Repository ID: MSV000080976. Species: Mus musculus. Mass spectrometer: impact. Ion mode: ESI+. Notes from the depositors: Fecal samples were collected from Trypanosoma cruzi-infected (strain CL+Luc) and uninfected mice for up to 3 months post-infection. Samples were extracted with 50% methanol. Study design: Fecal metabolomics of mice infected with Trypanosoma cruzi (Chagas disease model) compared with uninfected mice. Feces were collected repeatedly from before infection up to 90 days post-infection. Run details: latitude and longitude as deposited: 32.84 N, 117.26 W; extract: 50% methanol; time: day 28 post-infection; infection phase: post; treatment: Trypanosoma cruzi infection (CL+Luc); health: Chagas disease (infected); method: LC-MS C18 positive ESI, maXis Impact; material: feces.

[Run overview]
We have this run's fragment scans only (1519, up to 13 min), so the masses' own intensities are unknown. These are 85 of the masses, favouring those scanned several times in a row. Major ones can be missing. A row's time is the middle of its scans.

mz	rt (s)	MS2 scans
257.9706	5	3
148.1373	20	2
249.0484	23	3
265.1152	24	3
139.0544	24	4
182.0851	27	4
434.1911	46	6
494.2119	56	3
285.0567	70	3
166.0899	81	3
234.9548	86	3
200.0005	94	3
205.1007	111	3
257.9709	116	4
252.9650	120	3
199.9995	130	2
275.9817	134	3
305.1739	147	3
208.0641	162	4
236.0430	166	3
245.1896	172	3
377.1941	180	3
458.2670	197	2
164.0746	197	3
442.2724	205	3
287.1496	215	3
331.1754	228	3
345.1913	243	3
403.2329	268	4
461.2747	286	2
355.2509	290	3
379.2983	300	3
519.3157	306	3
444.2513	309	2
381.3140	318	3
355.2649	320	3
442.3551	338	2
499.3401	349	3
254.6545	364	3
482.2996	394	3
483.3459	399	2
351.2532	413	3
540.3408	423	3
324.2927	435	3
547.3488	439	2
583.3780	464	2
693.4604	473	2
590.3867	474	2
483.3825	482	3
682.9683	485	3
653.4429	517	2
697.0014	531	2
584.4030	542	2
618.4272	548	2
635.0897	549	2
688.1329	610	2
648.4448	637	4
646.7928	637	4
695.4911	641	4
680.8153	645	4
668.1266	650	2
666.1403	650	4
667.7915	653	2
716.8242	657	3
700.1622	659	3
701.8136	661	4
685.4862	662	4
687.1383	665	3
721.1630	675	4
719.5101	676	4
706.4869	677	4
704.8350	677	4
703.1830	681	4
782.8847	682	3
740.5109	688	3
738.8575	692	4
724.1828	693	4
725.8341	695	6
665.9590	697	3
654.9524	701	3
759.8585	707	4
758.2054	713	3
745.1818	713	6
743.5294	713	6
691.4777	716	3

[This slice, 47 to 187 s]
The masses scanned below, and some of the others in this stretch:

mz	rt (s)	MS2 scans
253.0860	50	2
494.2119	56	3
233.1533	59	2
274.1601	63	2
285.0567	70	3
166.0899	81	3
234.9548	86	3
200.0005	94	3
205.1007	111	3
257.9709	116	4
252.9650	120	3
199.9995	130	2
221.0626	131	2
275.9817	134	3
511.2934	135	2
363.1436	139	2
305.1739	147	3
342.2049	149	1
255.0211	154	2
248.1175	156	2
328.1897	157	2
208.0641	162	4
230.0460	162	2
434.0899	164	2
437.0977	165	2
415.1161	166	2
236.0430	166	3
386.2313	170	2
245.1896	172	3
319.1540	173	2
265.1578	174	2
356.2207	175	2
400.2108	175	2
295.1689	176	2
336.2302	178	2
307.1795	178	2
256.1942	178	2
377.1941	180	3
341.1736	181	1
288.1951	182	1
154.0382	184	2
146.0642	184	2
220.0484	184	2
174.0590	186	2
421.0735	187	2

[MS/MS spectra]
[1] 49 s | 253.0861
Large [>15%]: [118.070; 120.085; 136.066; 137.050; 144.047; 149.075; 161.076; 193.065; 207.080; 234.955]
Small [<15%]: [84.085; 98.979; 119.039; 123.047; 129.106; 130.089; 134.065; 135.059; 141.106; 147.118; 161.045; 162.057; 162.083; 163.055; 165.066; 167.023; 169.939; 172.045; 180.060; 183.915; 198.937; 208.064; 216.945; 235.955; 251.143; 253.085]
Neutral losses: CH2O2 to 207.080, C2H4O2 to 193.065.

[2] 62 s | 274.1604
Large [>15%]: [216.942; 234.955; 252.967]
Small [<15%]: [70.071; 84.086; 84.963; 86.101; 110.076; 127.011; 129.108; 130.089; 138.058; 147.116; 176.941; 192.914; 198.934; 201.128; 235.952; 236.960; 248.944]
Reads as inorganic or metal-containing ion. This scan alone may not settle the call. Confidence 0.78.

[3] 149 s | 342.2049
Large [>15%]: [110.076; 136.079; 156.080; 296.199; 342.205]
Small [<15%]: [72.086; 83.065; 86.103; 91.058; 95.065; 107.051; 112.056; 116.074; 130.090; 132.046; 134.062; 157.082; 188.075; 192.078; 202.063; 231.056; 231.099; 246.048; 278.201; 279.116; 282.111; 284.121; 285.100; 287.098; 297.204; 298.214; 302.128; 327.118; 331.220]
Best ion formula, uncertain: C16H28N3O5+. Another ion of the same compound would help confirm this.

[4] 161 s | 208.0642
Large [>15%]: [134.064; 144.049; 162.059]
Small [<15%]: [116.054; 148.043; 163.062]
Ion formula C7H14NO4S+; adduct and structure open. Confidence 0.92. Class: Carboxylic acids and derivatives.
Fragment ions: 162.059 C6H12NO2S+ | 148.043 C5H10NO2S+ | 144.049 C6H10NOS+ | 134.064 C5H12NOS+ | 116.054 C5H10NS+

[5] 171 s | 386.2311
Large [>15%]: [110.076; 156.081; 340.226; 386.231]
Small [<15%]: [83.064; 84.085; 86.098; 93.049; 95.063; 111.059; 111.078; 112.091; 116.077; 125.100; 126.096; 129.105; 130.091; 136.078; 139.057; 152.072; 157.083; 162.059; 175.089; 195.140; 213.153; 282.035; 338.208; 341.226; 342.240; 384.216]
Best ion formula, uncertain: C18H32N3O6+. This scan alone may not settle the call.

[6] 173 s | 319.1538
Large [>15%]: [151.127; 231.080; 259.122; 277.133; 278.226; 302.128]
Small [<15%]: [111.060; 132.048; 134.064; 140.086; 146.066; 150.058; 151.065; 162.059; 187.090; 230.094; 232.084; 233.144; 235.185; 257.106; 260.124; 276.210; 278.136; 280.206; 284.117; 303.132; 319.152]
Best ion formula, uncertain: C14H19N6O3+. This scan alone may not settle the call. Confidence 0.73.
Fragment ions: 319.152 C14H19N6O3+ (precursor) | 302.128 C14H16N5O3+ | 284.117 C14H14N5O2+ | 277.133 C13H17N4O3+ | 259.122 C13H15N4O2+

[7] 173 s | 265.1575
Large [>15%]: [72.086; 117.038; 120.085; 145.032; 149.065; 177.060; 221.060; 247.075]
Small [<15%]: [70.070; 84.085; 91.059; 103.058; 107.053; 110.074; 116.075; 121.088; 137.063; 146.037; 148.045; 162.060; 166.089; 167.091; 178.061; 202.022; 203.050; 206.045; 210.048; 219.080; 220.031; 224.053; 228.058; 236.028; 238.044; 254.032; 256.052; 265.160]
Likely formula C14H20N2O3 ([M+H]+, ion C14H21N2O3+). Much of the strong signal is not assigned to this ion.

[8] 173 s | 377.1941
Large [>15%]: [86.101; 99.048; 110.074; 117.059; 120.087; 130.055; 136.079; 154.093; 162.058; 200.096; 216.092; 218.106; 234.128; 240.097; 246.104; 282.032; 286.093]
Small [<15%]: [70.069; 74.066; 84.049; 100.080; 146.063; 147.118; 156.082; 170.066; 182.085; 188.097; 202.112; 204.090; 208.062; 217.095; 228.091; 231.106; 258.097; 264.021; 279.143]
Best ion formula, uncertain: C16H29N2O8+. This scan alone may not settle the call. Much of the strong signal is not assigned to this ion.

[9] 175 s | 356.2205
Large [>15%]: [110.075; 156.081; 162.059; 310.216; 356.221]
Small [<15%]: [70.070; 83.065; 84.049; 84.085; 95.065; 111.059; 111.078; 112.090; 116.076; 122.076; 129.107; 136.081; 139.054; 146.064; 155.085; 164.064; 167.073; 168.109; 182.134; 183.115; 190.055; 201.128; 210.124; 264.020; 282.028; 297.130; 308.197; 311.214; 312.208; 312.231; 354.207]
Ion formula C17H30N3O5+; adduct and structure open. This scan alone may not settle the call.

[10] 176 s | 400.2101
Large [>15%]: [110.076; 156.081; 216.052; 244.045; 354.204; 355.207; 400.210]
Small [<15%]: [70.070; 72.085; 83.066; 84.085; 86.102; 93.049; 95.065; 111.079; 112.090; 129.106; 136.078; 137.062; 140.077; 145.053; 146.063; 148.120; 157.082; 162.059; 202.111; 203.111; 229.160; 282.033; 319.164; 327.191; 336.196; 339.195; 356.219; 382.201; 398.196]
Neutral losses: CH2O2 to 354.204.

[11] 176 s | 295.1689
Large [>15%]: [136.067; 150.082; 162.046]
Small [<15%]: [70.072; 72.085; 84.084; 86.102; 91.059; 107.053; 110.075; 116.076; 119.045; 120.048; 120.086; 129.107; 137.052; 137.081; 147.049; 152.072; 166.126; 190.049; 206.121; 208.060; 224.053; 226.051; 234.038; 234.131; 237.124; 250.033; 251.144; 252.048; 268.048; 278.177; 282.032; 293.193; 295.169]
Best ion formula, uncertain: C15H23N2O4+. This scan alone may not settle the call. Much of the strong signal is not assigned to this ion.

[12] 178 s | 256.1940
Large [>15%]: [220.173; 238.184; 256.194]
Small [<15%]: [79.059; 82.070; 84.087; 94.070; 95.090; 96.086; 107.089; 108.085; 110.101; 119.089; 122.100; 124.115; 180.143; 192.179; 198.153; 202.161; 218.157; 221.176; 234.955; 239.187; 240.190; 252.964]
Ion formula C14H26NO3+; adduct and structure open. This scan alone may not settle the call.

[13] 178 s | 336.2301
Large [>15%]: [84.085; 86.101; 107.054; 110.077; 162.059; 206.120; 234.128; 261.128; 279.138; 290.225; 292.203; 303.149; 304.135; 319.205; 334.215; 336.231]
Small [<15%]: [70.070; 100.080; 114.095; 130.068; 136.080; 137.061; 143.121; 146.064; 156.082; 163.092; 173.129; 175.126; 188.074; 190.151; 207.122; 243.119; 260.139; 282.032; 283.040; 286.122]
Best ion formula, uncertain: C18H30N3O3+. Much of the strong signal is not assigned to this ion.

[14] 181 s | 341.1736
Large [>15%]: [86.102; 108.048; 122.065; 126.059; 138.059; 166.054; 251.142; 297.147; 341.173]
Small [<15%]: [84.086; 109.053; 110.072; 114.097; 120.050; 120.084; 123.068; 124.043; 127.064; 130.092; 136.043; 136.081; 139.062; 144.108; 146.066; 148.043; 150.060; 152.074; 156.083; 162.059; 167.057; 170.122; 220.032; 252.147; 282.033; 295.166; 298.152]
Best ion formula, uncertain: C16H25N2O6+. Possibly formed in the source. Much of the strong signal is not assigned to this ion.

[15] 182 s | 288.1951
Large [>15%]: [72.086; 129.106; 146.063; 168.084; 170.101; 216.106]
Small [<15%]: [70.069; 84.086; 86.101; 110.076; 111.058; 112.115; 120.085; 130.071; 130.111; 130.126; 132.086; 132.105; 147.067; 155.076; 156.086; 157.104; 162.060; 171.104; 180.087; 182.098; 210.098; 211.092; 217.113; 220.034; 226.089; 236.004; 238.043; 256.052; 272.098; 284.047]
Best ion formula, uncertain: C13H26N3O4+. This scan alone may not settle the call. Much of the strong signal is not assigned to this ion.

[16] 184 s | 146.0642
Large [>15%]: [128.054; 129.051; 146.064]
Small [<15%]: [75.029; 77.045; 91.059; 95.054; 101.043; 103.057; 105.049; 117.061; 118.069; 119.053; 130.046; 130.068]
Likely formula C6H11NOS ([M+H]+, ion C6H12NOS+). This scan alone may not settle the call. Confidence 0.82.
Fragment ions: 146.064 C6H12NOS+ (precursor) | 128.054 C6H10NS+ | 101.043 C5H9S+ | 91.059 C4H11S+

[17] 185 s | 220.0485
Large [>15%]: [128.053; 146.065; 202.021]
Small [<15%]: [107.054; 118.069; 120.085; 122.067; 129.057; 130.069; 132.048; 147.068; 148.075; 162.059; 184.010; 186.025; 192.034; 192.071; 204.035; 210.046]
Tentative formulas, best first: C8H14NO2S2+ 0.16.

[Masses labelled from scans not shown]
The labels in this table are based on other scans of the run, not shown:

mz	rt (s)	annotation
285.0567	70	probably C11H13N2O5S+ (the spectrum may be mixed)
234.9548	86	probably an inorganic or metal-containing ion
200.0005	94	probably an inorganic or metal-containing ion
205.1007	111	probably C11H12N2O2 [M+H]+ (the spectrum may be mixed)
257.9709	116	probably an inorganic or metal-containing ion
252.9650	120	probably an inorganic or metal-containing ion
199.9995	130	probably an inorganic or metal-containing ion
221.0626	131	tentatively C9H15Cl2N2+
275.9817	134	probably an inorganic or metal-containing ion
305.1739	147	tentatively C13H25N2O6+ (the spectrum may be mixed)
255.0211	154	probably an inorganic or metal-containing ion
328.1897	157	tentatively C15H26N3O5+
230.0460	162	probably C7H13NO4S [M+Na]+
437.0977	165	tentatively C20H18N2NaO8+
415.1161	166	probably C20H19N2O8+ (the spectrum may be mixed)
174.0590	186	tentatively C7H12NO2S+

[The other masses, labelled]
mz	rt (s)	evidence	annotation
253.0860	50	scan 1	unlabelled
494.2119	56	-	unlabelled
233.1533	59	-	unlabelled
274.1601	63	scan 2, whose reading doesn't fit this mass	unlabelled
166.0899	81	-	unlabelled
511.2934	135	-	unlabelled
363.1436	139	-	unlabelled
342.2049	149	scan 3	tentatively C16H28N3O5+
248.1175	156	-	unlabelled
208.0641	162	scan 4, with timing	probably [M+H]+ of the molecule that gives 230.0460 (C7H13NO4S)
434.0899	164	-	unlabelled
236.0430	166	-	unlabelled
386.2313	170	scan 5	tentatively C18H32N3O6+
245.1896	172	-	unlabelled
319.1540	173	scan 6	tentatively C14H19N6O3+
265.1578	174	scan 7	probably C14H20N2O3 [M+H]+ (the spectrum may be mixed)
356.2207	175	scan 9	probably C17H30N3O5+
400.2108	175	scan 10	unlabelled
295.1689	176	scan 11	tentatively C15H23N2O4+ (the spectrum may be mixed)
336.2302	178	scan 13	tentatively C18H30N3O3+ (the spectrum may be mixed)
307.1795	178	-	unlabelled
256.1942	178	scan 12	probably C14H26NO3+
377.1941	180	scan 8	tentatively C16H29N2O8+ (the spectrum may be mixed)
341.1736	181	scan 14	tentatively C16H25N2O6+ (the spectrum may be mixed)
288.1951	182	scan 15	tentatively C13H26N3O4+ (the spectrum may be mixed)
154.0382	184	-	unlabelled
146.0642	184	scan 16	probably C6H11NOS [M+H]+
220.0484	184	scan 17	unlabelled
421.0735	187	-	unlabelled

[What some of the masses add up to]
- At 162 s, 2 masses probably come from one molecule, C7H13NO4S: 230.0460 [M+Na]+ and 208.0641 [M+H]+.